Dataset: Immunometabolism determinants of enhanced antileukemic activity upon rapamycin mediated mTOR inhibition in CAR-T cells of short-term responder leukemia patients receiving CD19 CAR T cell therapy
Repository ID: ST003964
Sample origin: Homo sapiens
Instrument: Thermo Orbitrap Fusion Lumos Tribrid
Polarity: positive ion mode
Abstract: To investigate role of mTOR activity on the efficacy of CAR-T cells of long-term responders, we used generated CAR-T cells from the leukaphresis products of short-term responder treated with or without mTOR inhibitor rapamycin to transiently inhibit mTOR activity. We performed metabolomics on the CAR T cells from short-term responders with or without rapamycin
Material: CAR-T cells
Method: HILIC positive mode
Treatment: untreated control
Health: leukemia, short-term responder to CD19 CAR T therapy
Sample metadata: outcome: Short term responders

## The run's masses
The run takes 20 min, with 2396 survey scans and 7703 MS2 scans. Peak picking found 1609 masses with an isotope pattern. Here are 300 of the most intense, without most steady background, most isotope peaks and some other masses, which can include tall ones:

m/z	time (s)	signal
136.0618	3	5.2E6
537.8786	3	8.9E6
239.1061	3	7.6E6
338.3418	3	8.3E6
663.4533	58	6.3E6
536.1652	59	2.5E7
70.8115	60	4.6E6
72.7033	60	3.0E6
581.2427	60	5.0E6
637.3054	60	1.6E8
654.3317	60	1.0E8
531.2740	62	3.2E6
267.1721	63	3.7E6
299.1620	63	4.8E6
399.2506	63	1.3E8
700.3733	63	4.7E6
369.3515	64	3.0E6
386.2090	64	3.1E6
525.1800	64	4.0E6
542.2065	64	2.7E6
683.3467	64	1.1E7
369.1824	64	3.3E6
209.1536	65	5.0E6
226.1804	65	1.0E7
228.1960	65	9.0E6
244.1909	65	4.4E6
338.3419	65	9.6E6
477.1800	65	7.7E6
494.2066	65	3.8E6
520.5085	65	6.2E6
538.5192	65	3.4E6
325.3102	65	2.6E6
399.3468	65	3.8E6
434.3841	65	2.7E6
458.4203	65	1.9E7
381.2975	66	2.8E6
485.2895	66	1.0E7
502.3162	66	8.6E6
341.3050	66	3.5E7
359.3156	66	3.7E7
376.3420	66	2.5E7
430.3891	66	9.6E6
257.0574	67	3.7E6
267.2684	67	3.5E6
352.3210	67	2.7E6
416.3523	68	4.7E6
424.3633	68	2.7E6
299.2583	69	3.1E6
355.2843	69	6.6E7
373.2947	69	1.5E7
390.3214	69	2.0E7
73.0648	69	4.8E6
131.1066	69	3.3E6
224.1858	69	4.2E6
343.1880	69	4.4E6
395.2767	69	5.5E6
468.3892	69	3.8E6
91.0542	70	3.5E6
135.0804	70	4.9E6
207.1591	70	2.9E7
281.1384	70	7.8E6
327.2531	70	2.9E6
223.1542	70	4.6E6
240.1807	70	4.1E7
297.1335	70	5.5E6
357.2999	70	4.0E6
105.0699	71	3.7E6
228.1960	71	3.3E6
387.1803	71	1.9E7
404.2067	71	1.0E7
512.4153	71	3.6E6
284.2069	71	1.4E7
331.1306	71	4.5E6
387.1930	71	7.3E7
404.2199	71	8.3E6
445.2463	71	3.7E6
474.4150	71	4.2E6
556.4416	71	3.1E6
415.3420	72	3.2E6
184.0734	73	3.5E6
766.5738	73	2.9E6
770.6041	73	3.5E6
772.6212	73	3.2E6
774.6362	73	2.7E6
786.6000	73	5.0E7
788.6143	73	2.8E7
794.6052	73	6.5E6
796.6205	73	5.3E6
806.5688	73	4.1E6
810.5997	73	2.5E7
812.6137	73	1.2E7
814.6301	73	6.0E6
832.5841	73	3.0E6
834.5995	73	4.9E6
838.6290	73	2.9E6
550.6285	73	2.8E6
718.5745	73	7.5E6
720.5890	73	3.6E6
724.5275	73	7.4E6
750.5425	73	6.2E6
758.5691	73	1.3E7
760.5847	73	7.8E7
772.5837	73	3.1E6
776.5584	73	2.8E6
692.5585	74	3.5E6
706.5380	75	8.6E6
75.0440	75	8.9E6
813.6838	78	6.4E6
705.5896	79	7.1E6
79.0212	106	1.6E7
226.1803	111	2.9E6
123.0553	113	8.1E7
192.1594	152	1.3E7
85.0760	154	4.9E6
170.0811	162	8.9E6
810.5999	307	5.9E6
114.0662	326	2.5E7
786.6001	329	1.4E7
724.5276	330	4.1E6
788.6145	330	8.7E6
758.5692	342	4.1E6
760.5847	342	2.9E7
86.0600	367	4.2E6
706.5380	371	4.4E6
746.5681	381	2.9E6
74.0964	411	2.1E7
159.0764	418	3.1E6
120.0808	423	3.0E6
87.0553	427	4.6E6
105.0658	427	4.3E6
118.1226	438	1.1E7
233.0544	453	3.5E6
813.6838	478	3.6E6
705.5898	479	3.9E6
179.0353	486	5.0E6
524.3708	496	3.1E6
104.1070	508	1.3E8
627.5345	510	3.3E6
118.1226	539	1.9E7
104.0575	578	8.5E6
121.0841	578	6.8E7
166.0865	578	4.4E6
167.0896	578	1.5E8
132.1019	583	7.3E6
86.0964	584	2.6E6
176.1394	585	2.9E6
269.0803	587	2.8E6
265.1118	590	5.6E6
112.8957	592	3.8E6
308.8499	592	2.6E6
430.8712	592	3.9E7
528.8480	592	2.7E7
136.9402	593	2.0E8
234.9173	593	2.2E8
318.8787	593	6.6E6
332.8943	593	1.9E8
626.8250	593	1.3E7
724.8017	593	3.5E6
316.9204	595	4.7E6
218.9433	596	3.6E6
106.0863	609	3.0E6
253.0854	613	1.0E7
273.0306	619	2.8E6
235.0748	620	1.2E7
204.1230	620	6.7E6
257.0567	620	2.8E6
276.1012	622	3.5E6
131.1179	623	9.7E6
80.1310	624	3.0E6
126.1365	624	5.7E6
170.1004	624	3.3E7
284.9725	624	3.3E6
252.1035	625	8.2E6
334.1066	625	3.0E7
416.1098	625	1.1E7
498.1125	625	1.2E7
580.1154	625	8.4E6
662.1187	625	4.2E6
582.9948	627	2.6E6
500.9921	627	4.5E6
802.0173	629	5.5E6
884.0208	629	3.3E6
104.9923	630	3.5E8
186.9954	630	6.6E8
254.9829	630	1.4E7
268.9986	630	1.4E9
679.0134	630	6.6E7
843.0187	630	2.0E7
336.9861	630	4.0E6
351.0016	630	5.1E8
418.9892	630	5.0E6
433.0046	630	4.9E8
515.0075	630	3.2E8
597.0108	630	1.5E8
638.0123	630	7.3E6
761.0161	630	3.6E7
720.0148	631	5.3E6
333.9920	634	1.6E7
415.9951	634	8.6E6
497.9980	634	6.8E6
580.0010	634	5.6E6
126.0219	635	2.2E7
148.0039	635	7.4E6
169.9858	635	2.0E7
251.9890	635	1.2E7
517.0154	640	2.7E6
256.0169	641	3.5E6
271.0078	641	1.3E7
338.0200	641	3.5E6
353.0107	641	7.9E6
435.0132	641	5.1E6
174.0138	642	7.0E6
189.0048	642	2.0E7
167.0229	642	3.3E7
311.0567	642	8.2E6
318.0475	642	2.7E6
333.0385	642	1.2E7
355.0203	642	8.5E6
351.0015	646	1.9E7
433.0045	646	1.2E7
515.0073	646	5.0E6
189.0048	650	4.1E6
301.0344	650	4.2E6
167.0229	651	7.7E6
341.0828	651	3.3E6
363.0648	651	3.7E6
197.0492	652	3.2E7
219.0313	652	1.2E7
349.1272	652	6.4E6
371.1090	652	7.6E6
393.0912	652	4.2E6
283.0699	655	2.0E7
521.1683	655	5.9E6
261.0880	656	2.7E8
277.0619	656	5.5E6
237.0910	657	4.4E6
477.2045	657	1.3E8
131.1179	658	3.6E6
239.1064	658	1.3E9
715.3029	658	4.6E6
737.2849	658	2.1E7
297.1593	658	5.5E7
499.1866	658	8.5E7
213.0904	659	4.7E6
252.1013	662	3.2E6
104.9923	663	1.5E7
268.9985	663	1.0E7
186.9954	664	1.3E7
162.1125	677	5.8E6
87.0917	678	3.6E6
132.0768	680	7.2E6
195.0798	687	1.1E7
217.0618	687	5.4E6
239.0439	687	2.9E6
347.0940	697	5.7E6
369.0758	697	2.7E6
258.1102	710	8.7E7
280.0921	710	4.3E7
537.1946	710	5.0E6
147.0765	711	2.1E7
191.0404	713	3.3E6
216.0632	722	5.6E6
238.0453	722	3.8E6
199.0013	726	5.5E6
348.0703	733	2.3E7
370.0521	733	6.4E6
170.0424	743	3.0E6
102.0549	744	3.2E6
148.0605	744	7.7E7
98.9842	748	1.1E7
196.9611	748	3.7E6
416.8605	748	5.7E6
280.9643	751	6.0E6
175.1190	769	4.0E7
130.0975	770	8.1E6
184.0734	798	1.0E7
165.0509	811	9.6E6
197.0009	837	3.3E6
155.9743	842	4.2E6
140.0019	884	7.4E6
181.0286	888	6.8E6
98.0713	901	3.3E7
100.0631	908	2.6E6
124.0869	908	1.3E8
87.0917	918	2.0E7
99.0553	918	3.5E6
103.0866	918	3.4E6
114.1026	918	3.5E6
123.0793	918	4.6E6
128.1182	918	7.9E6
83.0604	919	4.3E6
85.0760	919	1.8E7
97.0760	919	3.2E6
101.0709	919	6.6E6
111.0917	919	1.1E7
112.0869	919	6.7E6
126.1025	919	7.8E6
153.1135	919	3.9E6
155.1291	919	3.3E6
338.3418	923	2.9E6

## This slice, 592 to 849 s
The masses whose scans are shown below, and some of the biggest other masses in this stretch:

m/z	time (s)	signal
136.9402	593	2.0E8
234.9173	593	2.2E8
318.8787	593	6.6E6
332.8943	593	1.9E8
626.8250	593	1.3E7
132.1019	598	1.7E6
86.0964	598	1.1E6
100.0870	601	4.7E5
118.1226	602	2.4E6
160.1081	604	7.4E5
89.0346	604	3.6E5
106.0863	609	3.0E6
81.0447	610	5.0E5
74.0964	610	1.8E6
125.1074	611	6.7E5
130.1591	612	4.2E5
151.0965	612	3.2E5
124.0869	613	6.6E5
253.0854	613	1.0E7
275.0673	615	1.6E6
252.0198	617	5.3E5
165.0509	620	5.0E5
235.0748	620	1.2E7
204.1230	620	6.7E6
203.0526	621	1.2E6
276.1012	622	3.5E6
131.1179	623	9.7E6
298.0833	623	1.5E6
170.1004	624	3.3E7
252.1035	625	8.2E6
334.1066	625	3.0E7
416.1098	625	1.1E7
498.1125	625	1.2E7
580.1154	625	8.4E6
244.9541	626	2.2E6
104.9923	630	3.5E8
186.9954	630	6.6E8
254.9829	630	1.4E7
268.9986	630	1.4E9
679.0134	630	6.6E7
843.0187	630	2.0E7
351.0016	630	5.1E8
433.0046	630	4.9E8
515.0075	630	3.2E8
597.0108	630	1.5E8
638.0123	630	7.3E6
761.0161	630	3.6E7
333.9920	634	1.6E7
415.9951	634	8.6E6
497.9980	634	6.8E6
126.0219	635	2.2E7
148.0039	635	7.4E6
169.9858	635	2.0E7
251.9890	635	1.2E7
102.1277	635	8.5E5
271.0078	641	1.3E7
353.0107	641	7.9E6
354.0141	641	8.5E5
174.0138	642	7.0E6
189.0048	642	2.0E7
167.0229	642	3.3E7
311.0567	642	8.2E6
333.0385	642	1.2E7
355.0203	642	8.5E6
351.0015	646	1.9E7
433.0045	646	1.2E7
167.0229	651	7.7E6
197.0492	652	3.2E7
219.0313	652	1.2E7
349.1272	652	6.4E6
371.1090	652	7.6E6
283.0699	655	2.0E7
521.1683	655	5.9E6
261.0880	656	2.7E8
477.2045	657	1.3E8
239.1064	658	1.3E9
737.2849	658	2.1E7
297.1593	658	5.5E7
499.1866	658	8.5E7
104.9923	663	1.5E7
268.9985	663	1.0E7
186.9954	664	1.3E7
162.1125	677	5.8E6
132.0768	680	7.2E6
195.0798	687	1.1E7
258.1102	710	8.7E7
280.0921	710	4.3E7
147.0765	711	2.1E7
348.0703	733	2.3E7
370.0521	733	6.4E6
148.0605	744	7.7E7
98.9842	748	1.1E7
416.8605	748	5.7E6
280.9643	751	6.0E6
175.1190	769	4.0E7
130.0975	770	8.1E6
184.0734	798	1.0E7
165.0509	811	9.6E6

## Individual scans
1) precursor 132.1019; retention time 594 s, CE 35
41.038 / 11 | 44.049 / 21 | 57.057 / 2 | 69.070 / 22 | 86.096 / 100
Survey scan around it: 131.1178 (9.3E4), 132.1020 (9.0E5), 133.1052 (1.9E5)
Tentative: Norleucine (C6H13NO2, [M+H]+), CCCCC(N)C(=O)O, or a close isomer. Ambiguous: Isoleucine (CCC(C)C(N)C(=O)O) fits too.
Fragment ions:
- 86.096 C5H12N+ (loss of CH2O2)
- 69.070 C5H9+ (loss of CH5NO2)
- 44.049 C2H6N+ (loss of C4H8O2)
- 41.038 C3H5+ (loss of C3H9NO2)

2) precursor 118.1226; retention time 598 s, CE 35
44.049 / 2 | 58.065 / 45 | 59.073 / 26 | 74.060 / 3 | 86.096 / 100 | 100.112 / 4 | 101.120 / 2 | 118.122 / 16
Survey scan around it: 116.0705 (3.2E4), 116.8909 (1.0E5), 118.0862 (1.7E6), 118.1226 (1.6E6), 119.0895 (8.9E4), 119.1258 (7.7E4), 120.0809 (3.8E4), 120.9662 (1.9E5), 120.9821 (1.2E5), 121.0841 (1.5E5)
Ion formula C6H16NO+; adduct and structure open.
Candidates for C6H15NO [M+H]+, with the chance of each:
- N,N-diethylethanamine oxide, CC[N+]([O-])(CC)CC, p=11%
- none of these, p=89%
Fragment ions:
- 118.122 C6H16NO+ precursor
- 86.096 C5H12N+ (loss of CH4O)
- 58.065 C3H8N+ (loss of C3H8O)

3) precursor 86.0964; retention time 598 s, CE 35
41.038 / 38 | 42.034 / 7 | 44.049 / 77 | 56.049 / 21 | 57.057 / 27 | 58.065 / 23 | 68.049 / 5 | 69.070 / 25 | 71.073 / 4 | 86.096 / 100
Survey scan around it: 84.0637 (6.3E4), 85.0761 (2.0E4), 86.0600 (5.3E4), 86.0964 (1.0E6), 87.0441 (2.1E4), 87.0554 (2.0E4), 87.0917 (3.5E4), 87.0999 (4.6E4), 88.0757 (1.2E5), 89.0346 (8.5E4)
Appears at about the same time as scan 1, which has this ion among its fragments, so it may be a piece formed before the scan. From this scan alone: Ion formula C5H12N+; adduct and structure open. May be an in-source fragment.
Fragment ions:
- 86.096 C5H12N+ precursor
- 69.070 C5H9+ (loss of NH3)
- 58.065 C3H8N+ (loss of C2H4)
- 56.049 C3H6N+ (loss of C2H6)
- 44.049 C2H6N+ (loss of C3H6)
- 42.034 C2H4N+ (loss of C3H8)
- 41.038 C3H5+ (loss of C2H7N)

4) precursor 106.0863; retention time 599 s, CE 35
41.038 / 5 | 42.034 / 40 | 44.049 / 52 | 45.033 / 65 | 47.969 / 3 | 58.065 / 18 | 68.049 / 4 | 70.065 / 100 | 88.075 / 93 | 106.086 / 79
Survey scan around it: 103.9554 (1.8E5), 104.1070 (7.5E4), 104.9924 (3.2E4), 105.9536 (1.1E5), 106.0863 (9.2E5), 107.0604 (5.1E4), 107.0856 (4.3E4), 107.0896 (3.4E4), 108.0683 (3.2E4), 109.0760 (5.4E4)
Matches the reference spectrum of Diethanolamine. Formula C4H11NO2, ion [M+H]+, structure OCCNCCO. Compound class: Organic nitrogen compounds > Organonitrogen compounds.
Fragment ions:
- 106.086 C4H12NO2+ precursor
- 88.075 C4H10NO+ (loss of H2O)
- 70.065 C4H8N+ (loss of 2 H2O)
- 45.033 C2H5O+ (loss of C2H7NO)
- 44.049 C2H6N+ (loss of C2H6O2)
- 42.034 C2H4N+
- 41.038 C3H5+

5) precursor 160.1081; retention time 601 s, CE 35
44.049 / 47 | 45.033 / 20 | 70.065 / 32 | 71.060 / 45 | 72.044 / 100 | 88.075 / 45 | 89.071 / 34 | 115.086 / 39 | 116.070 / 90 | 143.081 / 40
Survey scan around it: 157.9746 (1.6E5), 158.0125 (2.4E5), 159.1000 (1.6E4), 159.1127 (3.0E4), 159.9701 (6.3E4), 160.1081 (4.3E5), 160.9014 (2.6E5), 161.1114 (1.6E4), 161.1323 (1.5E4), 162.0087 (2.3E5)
Ion formula C6H14N3O2+; adduct and structure open.
Fragment ions:
- 143.081 C6H11N2O2+ (loss of NH3)
- 116.070 C5H10NO2+ (loss of CH4N2)
- 115.086 C5H11N2O+ (loss of CH3NO)
- 89.071 C3H9N2O+ (loss of C3H5NO)
- 88.075 C4H10NO+ (loss of C2H4N2O)
- 72.044 C3H6NO+ (loss of C3H8N2O)
- 71.060 C3H7N2+ (loss of C3H7NO2)
- 70.065 C4H8N+ (loss of C2H6N2O2)
- 45.033 C2H5O+
- 44.049 C2H6N+

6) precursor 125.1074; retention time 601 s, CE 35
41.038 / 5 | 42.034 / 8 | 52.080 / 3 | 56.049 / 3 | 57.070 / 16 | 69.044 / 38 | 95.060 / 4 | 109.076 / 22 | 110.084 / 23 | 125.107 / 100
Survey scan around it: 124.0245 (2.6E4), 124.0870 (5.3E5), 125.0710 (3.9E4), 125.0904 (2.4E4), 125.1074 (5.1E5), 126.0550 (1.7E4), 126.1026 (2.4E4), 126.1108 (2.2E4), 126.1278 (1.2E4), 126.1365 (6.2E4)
Ion formula C7H13N2+; adduct and structure open. Likely class: Azoles.
Fragment ions:
- 125.107 C7H13N2+ precursor
- 109.076 C6H9N2+ (loss of CH4)
- 95.060 C5H7N2+ (loss of C2H6)
- 69.044 C3H5N2+ (loss of C4H8)
- 57.070 C4H9+ (loss of C3H4N2)
- 56.049 C3H6N+ (loss of C4H7N)
- 42.034 C2H4N+ (loss of C5H9N)
- 41.038 C3H5+ (loss of C4H8N2)

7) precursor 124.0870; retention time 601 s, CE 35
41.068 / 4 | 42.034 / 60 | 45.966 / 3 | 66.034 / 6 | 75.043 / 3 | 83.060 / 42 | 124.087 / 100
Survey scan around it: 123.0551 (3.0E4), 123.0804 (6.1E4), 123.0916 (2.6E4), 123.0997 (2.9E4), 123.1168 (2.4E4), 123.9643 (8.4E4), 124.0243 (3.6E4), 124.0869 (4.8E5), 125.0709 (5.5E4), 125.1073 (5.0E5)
Ion formula C6H10N3+; adduct and structure open.
Fragment ions:
- 124.087 C6H10N3+ precursor
- 83.060 C4H7N2+ (loss of C2H3N)
- 66.034 C4H4N+ (loss of C2H6N2)
- 42.034 C2H4N+ (loss of C4H6N2)

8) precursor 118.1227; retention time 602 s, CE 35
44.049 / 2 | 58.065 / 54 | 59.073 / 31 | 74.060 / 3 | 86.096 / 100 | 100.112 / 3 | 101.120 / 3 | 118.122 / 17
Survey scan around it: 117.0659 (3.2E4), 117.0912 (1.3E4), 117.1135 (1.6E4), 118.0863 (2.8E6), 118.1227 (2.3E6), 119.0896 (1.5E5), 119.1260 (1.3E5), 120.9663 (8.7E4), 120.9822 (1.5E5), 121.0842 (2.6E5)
Ion formula C6H16NO+; adduct and structure open.
Candidates for C6H15NO [M+H]+, with the chance of each:
- N,N-diethylethanamine oxide, CC[N+]([O-])(CC)CC, p=11%
- none of these, p=89%
Fragment ions:
- 118.122 C6H16NO+ precursor
- 86.096 C5H12N+ (loss of CH4O)
- 58.065 C3H8N+ (loss of C3H8O)

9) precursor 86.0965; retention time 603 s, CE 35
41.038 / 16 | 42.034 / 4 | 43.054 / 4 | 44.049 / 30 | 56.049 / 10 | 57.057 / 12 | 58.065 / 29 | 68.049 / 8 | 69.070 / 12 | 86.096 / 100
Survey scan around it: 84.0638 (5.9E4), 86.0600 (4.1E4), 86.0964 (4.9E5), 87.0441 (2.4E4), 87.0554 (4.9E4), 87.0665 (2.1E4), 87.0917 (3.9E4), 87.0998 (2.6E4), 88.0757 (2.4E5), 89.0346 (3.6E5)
Appears at about the same time as scan 1, which has this ion among its fragments, so it may be a piece broken off in the ion source. Going by this scan only: Ion formula C5H12N+; adduct and structure open. May be an in-source fragment.
Fragment ions:
- 86.096 C5H12N+ precursor
- 69.070 C5H9+ (loss of NH3)
- 58.065 C3H8N+ (loss of C2H4)
- 56.049 C3H6N+ (loss of C2H6)
- 44.049 C2H6N+ (loss of C3H6)
- 43.054 C3H7+ (loss of C2H5N)
- 42.034 C2H4N+ (loss of C3H8)
- 41.038 C3H5+ (loss of C2H7N)

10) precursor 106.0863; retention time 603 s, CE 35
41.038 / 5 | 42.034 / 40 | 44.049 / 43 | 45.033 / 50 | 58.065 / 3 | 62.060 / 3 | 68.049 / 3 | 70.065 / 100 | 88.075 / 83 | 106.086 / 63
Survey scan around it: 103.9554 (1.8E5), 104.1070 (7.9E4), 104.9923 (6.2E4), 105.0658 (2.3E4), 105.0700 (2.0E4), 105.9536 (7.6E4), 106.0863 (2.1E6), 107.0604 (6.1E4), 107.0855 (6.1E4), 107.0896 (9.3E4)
Neutral formula C4H11NO2 ([M+H]+); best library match Diethanolamine, SMILES OCCNCCO.
Fragment ions:
- 106.086 C4H12NO2+ precursor
- 88.075 C4H10NO+ (loss of H2O)
- 70.065 C4H8N+ (loss of 2 H2O)
- 62.060 C2H8NO+ (loss of C2H4O)
- 45.033 C2H5O+ (loss of C2H7NO)
- 44.049 C2H6N+ (loss of C2H6O2)
- 42.034 C2H4N+
- 41.038 C3H5+

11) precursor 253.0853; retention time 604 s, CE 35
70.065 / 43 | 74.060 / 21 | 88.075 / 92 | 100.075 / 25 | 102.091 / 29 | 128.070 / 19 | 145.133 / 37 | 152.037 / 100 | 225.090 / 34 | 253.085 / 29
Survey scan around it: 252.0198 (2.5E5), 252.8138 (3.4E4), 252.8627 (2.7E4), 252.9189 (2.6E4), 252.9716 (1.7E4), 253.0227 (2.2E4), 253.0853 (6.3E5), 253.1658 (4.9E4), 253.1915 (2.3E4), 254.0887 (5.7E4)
Likely formula C8H16N2O5S ([M+H]+, ion C8H17N2O5S+). Likely class: Carboxylic acids and derivatives.
Candidates for C8H16N2O5S [M+H]+, with the chance of each:
- O=C1CN(CCO)CCN1CCS(=O)(=O)O (in silico), p=9%
- O=C1CN(CCS(=O)(=O)O)CCN1CCO (in silico), p=5%
- none of these, p=86%
Fragment ions:
- 253.085 C8H17N2O5S+ precursor
- 225.090 C7H17N2O4S+ (loss of CO)
- 152.037 C4H10NO3S+
- 145.133 C7H17N2O+
- 128.070 C6H10NO2+
- 102.091 C5H12NO+
- 100.075 C5H10NO+
- 88.075 C4H10NO+
- 74.060 C3H8NO+
- 70.065 C4H8N+

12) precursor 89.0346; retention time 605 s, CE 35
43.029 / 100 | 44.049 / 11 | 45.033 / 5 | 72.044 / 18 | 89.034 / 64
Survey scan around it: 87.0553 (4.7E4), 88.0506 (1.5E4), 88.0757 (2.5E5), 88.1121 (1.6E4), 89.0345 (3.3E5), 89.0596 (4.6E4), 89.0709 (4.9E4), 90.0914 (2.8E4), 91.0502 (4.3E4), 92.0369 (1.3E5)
Likely formula C2H4N2O2 ([M+H]+, ion C2H5N2O2+). Likely class: Carboxylic acids and derivatives.

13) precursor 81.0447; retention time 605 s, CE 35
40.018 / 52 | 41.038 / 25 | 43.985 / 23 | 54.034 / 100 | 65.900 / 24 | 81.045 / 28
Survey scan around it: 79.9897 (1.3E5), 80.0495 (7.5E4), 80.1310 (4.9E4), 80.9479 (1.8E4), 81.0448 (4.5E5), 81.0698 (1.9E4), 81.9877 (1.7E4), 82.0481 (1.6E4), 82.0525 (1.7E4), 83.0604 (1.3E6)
Ion formula C4H5N2+; adduct and structure open.
Fragment ions:
- 81.045 C4H5N2+ precursor
- 54.034 C3H4N+ (loss of HCN)
- 41.038 C3H5+ (loss of CN2)
- 40.018 C2H2N+ (loss of C2H3N)

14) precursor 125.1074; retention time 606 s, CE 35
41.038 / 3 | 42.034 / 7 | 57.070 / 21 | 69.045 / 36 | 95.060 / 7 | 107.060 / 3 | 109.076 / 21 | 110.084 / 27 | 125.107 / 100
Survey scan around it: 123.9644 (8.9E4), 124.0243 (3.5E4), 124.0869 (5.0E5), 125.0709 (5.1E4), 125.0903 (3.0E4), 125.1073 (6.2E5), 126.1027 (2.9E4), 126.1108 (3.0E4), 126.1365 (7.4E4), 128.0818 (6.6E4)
Ion formula C7H13N2+; adduct and structure open. Likely class: Azoles.
Fragment ions:
- 125.107 C7H13N2+ precursor
- 109.076 C6H9N2+ (loss of CH4)
- 95.060 C5H7N2+ (loss of C2H6)
- 69.045 C3H5N2+ (loss of C4H8)
- 57.070 C4H9+ (loss of C3H4N2)
- 42.034 C2H4N+ (loss of C5H9N)
- 41.038 C3H5+ (loss of C4H8N2)

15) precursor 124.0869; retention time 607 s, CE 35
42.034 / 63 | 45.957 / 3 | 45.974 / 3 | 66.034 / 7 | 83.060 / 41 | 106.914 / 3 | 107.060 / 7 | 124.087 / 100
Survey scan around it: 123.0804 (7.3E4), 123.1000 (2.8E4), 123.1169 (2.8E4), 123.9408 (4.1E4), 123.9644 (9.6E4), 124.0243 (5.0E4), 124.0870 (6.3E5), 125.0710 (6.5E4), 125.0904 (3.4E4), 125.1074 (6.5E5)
Ion formula C6H10N3+; adduct and structure open.
Fragment ions:
- 124.087 C6H10N3+ precursor
- 107.060 C6H7N2+ (loss of NH3)
- 83.060 C4H7N2+ (loss of C2H3N)
- 66.034 C4H4N+ (loss of C2H6N2)
- 42.034 C2H4N+ (loss of C4H6N2)

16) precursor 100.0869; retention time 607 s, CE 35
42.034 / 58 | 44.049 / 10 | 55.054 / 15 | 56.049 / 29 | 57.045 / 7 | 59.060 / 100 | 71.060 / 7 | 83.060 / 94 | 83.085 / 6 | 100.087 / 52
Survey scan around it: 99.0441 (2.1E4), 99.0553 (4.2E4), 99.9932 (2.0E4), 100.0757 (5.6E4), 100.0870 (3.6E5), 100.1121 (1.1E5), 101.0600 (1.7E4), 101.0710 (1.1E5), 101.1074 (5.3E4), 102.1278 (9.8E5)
Ion formula C4H10N3+; adduct and structure open. Likely class: Organonitrogen compounds.
Fragment ions:
- 100.087 C4H10N3+ precursor
- 83.060 C4H7N2+ (loss of NH3)
- 71.060 C3H7N2+ (loss of CH3N)
- 59.060 C2H7N2+ (loss of C2H3N)
- 57.045 C2H5N2+ (loss of C2H5N)
- 56.049 C3H6N+ (loss of CH4N2)
- 44.049 C2H6N+ (loss of C2H4N2)
- 42.034 C2H4N+ (loss of C2H6N2)

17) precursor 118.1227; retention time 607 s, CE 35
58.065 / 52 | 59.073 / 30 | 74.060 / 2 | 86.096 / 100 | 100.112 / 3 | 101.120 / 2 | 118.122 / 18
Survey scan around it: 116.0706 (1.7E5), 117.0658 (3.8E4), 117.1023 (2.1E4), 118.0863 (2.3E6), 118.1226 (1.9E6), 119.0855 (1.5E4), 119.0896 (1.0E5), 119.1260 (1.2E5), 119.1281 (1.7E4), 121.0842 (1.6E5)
Ion formula C6H16NO+; adduct and structure open.
Candidates for C6H15NO [M+H]+, with the chance of each:
- N,N-diethylethanamine oxide, CC[N+]([O-])(CC)CC, p=11%
- none of these, p=89%
Fragment ions:
- 118.122 C6H16NO+ precursor
- 86.096 C5H12N+ (loss of CH4O)
- 58.065 C3H8N+ (loss of C3H8O)

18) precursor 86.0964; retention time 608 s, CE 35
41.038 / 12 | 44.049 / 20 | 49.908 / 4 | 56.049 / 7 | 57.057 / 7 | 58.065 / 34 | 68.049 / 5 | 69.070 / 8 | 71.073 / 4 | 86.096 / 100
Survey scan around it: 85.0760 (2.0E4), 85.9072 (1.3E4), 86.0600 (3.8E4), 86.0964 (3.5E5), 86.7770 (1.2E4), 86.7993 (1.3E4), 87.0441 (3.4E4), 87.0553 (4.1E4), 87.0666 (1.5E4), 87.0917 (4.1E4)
This mass peaks at the same time as that of scan 1, whose fragments include this mass, so it may be a piece broken off in the ion source. Without that clue: Ion formula C5H12N+; adduct and structure open. May be an in-source fragment.
Fragment ions:
- 86.096 C5H12N+ precursor
- 69.070 C5H9+ (loss of NH3)
- 58.065 C3H8N+ (loss of C2H4)
- 56.049 C3H6N+ (loss of C2H6)
- 44.049 C2H6N+ (loss of C3H6)
- 41.038 C3H5+ (loss of C2H7N)

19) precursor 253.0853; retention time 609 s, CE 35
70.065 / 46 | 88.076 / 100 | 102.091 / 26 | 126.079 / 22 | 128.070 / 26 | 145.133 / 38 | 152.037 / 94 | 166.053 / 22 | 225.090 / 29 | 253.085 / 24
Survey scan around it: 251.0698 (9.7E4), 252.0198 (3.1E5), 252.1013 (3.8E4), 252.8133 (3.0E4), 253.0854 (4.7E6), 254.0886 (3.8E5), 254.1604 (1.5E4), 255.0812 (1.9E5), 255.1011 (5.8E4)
Likely formula C8H16N2O5S ([M+H]+, ion C8H17N2O5S+). Likely class: Carboxylic acids and derivatives.
Candidates for C8H16N2O5S [M+H]+, with the chance of each:
- O=C1CN(CCO)CCN1CCS(=O)(=O)O (in silico), p=9%
- O=C1CN(CCS(=O)(=O)O)CCN1CCO (in silico), p=5%
- none of these, p=86%
Fragment ions:
- 253.085 C8H17N2O5S+ precursor
- 225.090 C7H17N2O4S+ (loss of CO)
- 166.053 C5H12NO3S+ (loss of C3H5NO2)
- 152.037 C4H10NO3S+
- 145.133 C7H17N2O+
- 128.070 C6H10NO2+
- 102.091 C5H12NO+
- 88.076 C4H10NO+
- 70.065 C4H8N+

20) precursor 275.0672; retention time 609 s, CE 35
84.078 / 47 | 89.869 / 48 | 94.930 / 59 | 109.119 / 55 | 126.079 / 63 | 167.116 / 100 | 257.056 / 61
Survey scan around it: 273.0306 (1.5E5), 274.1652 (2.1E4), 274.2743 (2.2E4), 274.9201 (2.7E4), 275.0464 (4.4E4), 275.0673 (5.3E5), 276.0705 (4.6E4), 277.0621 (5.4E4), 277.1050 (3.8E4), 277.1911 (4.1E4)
Elutes with scan 11, and together they fit one molecule, C8H16N2O5S, as [M+H]+ there and [M+Na]+ here. That would make the ion C8H16N2NaO5S+.
Fragment ions:
- 257.056 C8H14N2NaO4S+ (loss of H2O)
- 167.116 C7H16N2NaO+

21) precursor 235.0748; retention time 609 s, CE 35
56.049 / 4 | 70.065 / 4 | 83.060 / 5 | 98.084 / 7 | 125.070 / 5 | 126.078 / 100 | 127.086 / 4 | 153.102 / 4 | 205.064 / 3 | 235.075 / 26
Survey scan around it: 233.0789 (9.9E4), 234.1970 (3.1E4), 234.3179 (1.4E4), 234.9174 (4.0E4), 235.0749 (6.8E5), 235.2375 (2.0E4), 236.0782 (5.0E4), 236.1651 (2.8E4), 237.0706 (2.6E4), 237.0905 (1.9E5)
Ion formula C8H15N2O4S+; adduct and structure open. This ion alone may not settle the call.
Fragment ions:
- 235.075 C8H15N2O4S+ precursor
- 127.086 C6H11N2O+
- 125.070 C6H9N2O+
- 83.060 C4H7N2+
- 56.049 C3H6N+

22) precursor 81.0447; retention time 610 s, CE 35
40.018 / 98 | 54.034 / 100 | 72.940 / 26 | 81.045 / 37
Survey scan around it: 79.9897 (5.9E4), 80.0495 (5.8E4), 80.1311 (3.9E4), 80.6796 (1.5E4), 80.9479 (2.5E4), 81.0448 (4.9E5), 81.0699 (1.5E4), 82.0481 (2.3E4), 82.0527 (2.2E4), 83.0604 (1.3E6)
Ion formula C4H5N2+; adduct and structure open.
Fragment ions:
- 81.045 C4H5N2+ precursor
- 54.034 C3H4N+ (loss of HCN)
- 40.018 C2H2N+ (loss of C2H3N)

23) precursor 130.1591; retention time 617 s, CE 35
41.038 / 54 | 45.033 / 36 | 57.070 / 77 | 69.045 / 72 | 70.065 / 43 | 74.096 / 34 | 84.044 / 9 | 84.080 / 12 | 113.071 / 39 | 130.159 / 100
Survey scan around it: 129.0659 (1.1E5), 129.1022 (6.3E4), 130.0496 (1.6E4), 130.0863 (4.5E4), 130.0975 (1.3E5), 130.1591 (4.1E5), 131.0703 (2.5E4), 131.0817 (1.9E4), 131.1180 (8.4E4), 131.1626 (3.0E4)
Ion formula C8H20N+; adduct and structure open. May be an in-source fragment.

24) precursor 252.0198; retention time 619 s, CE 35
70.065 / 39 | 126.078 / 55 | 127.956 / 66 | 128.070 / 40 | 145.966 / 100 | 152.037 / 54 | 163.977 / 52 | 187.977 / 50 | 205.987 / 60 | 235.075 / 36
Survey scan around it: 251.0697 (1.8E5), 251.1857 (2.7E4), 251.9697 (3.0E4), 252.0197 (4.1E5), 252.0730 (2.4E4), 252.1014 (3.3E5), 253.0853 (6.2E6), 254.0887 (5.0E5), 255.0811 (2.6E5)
Likely iron adduct ion: FeC9H12N2O3+.

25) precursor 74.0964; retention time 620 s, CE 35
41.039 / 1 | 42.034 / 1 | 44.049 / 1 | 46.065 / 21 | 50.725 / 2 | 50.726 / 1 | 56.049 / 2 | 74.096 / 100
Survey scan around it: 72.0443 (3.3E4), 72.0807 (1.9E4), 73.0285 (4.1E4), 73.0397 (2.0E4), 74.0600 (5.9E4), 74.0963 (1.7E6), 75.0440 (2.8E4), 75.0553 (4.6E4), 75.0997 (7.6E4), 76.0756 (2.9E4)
Ion formula C4H12N+; adduct and structure open. May be an in-source fragment.
Fragment ions:
- 74.096 C4H12N+ precursor
- 46.065 C2H8N+ (loss of C2H4)
- 44.049 C2H6N+ (loss of C2H6)

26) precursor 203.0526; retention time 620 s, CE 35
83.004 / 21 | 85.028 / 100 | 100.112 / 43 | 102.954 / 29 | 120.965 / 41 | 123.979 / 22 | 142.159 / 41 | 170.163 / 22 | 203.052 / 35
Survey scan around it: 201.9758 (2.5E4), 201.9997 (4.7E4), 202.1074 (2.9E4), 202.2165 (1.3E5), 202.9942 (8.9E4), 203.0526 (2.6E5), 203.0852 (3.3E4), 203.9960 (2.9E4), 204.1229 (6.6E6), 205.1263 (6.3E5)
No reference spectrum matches. No formula scored well.

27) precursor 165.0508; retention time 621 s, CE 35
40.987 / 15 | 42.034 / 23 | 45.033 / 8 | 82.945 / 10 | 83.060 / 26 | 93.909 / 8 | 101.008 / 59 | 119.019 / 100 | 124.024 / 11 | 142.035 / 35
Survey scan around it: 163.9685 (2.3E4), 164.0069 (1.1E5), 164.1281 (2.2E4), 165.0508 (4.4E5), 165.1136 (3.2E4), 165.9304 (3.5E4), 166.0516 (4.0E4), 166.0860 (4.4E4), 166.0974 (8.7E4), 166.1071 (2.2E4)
Likely magnesium adduct ion: MgC6H9N2O2+.

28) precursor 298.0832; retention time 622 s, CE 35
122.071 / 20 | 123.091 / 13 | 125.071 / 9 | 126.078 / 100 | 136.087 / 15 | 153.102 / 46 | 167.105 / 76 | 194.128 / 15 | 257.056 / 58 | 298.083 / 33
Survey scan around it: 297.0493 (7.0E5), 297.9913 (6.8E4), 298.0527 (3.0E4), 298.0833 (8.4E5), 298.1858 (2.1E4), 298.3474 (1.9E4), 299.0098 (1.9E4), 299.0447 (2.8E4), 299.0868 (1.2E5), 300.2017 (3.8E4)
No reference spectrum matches. No formula scored well.

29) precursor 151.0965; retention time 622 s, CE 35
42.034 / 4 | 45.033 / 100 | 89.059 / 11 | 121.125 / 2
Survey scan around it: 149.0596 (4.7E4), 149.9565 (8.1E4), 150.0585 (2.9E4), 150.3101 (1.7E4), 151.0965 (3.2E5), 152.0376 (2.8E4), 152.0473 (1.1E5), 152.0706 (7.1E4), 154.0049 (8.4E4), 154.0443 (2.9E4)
Tentatively Triethylene glycol, OCCOCCOCCO or a related isomer (C6H14O4, [M+H]+). Likely class: Organooxygen compounds.
Candidates for C6H14O4 [M+H]+, with the chance of each:
- Triethylene glycol, OCCOCCOCCO, p=45%
- none of these, p=55%
Fragment ions:
- 89.059 C4H9O2+ (loss of C2H6O2)
- 45.033 C2H5O+

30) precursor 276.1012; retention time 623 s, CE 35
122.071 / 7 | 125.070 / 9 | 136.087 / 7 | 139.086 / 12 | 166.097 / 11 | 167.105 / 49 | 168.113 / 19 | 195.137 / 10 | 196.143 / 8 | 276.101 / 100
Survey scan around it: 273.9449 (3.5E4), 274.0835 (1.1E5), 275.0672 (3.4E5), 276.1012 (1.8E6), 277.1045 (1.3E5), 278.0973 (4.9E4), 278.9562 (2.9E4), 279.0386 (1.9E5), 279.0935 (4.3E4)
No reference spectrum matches. Formula candidates: C10H18N3O4S+ 0.83. Top candidate: [M+H]+ of C10H17N3O4S. Under C10H18N3O4S+: peaks explained: 196.143 C10H18N3O+, 168.113 C8H14N3O+, 166.097 C8H12N3O+, 139.086 C7H11N2O+, 136.087 C7H10N3+, 125.070 C6H9N2O+, 122.071 C6H8N3+. Losses from the precursor: SO3 to 196.143.

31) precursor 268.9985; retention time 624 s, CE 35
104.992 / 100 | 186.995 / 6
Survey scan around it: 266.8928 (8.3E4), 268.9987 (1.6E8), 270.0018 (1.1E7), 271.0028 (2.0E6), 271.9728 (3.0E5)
Likely salt cluster ion: C6H9O6Na4+.

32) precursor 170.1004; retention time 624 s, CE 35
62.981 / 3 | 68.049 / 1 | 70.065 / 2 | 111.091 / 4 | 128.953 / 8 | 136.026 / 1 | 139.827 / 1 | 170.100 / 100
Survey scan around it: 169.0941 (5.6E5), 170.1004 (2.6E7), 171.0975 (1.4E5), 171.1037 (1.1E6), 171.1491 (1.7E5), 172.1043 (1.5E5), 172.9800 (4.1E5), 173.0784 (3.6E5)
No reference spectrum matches. No formula scored well. Low-mass fragments fit 70.065 C4H8N+, 68.049 C4H6N+. Often a marker: 70.065 (proline immonium); isomers are possible.

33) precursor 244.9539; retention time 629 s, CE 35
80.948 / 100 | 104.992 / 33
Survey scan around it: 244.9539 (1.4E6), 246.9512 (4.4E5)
Reads as inorganic or metal-containing ion.

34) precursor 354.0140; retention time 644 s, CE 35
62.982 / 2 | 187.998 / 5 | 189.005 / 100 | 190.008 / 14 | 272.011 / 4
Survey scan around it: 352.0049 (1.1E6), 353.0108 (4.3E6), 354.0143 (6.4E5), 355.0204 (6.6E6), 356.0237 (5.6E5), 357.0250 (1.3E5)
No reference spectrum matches. No formula scored well.

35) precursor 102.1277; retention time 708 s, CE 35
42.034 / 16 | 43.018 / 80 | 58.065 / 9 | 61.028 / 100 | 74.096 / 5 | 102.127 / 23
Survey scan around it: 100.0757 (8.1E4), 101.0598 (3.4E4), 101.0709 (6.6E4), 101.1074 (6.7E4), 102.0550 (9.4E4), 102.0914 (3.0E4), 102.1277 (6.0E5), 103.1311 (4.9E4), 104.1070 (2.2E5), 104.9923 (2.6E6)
Ion formula C6H16N+; adduct and structure open. Some main peaks are unassigned, so the spectrum may be mixed.

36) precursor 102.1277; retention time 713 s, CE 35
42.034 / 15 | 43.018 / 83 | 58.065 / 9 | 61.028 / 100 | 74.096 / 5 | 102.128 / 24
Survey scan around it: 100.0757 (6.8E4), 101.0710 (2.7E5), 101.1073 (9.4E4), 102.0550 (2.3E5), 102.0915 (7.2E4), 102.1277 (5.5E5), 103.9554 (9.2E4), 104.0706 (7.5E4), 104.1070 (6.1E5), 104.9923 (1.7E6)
Ion formula C6H16N+; adduct and structure open. Some main peaks are unassigned, so the spectrum may be mixed.

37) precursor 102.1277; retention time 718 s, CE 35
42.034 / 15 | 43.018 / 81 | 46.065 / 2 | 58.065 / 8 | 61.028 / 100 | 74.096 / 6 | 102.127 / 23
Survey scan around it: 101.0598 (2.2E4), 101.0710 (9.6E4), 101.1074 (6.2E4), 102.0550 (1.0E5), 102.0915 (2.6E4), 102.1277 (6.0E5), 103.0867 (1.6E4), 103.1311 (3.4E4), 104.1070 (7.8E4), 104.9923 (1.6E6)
Ion formula C6H16N+; adduct and structure open. Some main peaks are unassigned, so the spectrum may be mixed.

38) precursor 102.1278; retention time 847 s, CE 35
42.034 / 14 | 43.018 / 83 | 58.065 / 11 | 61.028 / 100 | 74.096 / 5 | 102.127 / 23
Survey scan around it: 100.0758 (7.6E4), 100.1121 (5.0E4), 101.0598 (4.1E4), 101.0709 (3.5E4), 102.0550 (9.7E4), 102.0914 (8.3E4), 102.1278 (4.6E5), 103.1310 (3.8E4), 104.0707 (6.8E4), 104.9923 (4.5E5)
Ion formula C6H16N+; adduct and structure open. Some main peaks are unassigned, so the spectrum may be mixed.

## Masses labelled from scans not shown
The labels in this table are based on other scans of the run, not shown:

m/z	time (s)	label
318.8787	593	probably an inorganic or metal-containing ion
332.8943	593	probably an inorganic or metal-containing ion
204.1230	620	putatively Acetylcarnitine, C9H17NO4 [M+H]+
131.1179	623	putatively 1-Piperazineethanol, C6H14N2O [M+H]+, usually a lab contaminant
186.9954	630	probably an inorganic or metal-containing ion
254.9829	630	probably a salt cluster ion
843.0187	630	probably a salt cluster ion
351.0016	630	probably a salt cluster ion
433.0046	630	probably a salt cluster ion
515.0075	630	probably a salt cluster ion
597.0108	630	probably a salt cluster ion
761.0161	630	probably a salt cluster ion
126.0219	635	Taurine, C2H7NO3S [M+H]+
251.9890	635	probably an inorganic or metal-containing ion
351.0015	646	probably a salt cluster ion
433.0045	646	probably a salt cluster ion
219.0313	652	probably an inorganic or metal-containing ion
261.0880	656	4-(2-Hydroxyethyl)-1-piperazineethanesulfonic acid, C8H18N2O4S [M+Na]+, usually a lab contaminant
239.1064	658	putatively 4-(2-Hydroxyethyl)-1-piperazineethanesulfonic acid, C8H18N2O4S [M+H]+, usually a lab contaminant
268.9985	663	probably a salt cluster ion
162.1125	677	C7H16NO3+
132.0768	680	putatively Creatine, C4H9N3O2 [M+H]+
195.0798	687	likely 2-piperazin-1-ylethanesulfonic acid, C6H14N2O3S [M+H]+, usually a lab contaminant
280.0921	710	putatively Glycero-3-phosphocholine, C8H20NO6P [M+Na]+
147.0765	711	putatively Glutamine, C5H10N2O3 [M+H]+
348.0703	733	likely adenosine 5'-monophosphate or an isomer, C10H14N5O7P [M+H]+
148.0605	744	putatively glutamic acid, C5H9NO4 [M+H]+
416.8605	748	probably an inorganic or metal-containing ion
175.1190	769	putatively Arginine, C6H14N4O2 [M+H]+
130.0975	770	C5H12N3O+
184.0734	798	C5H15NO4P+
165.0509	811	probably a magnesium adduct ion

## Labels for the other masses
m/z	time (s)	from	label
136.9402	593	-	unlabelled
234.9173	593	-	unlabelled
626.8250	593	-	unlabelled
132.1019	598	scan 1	tentatively Norleucine or an isomer, C6H13NO2 [M+H]+
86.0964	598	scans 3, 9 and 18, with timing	C5H12N+, probably an in-source fragment of the molecule that gives 132.1019 (tentatively Norleucine or an isomer)
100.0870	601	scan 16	C4H10N3+
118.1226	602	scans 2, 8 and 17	C6H16NO+
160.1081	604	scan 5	C6H14N3O2+
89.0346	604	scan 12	probably C2H4N2O2 [M+H]+
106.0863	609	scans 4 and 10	putatively Diethanolamine, C4H11NO2 [M+H]+, usually a lab contaminant
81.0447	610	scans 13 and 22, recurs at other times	C4H5N2+ (perhaps background, or a peak's tail)
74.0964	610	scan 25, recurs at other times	C4H12N+ (perhaps background, or a peak's tail)
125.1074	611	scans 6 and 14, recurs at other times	C7H13N2+ (perhaps background, or a peak's tail)
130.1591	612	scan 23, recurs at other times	probably C8H20N+ (perhaps background, or a peak's tail)
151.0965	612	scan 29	tentatively Triethylene glycol or an isomer, C6H14O4 [M+H]+, usually a lab contaminant
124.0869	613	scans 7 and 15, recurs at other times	C6H10N3+ (perhaps background, or a peak's tail)
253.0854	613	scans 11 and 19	probably C8H16N2O5S [M+H]+
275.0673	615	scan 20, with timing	probably [M+Na]+ of the molecule that gives 253.0854 (C8H16N2O5S)
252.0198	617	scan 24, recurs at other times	probably an iron adduct ion (perhaps background, or a peak's tail)
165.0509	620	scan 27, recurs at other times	probably a magnesium adduct ion (perhaps background, or a peak's tail)
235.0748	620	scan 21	probably C8H15N2O4S+
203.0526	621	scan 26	unlabelled
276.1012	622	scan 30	unlabelled
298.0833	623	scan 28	unlabelled
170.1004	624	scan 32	unlabelled
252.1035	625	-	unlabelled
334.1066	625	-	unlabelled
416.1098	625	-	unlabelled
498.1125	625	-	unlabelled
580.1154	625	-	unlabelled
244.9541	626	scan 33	probably an inorganic or metal-containing ion
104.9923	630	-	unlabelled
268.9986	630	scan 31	probably a salt cluster ion
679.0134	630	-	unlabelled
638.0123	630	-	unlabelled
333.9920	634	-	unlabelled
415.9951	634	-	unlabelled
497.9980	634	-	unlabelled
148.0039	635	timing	probably [M+Na]+ of the molecule that gives 126.0219 (Taurine)
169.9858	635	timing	probably [M+2Na-H]+ of the molecule that gives 126.0219 (Taurine)
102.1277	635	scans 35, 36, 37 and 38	probably C6H16N+ (the spectrum may be mixed)
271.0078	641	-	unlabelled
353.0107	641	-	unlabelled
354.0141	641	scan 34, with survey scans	probably an isotope peak of 353.0107
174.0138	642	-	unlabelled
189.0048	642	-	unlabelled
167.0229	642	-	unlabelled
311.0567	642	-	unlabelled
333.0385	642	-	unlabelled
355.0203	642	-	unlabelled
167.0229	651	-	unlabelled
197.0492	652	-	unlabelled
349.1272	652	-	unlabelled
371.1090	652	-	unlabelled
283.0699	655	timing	probably [M+2Na-H]+ of the molecule that gives 261.0880 (C8H18N2O4S), usually a lab contaminant
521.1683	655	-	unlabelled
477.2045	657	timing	probably [2M+H]+ of the molecule that gives 239.1064 (C8H18N2O4S), usually a lab contaminant
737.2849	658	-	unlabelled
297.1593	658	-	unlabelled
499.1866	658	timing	probably [2M+Na]+ of the molecule that gives 239.1064 (C8H18N2O4S), usually a lab contaminant
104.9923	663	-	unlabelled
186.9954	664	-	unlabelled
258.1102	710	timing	probably [M+H]+ of the molecule that gives 280.0921 (putatively Glycero-3-phosphocholine)
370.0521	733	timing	probably [M+Na]+ of the molecule that gives 348.0703 (likely adenosine 5'-monophosphate or an isomer)
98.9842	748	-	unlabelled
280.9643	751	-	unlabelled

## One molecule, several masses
- At 598 s, 2 masses probably come from one molecule, tentatively Norleucine or an isomer (C6H13NO2): 132.1019 [M+H]+ and 86.0964 fragment.
- At 613 s, 2 masses probably come from one molecule, C8H16N2O5S: 253.0854 [M+H]+ and 275.0673 [M+Na]+.
- At 635 s, 3 masses probably come from one molecule, Taurine (C2H7NO3S): 126.0219 [M+H]+, 148.0039 [M+Na]+ and 169.9858 [M+2Na-H]+.
- At 656 s, 2 masses probably come from one molecule, 4-(2-Hydroxyethyl)-1-piperazineethanesulfonic acid (C8H18N2O4S), usually a lab contaminant: 261.0880 [M+Na]+ and 283.0699 [M+2Na-H]+.
- At 658 s, 3 masses probably come from one molecule, putatively 4-(2-Hydroxyethyl)-1-piperazineethanesulfonic acid (C8H18N2O4S), usually a lab contaminant: 239.1064 [M+H]+, 477.2045 [2M+H]+ and 499.1866 [2M+Na]+.
- At 710 s, 2 masses probably come from one molecule, putatively Glycero-3-phosphocholine (C8H20NO6P): 280.0921 [M+Na]+ and 258.1102 [M+H]+.
- At 733 s, 2 masses probably come from one molecule, likely adenosine 5'-monophosphate or an isomer (C10H14N5O7P): 348.0703 [M+H]+ and 370.0521 [M+Na]+.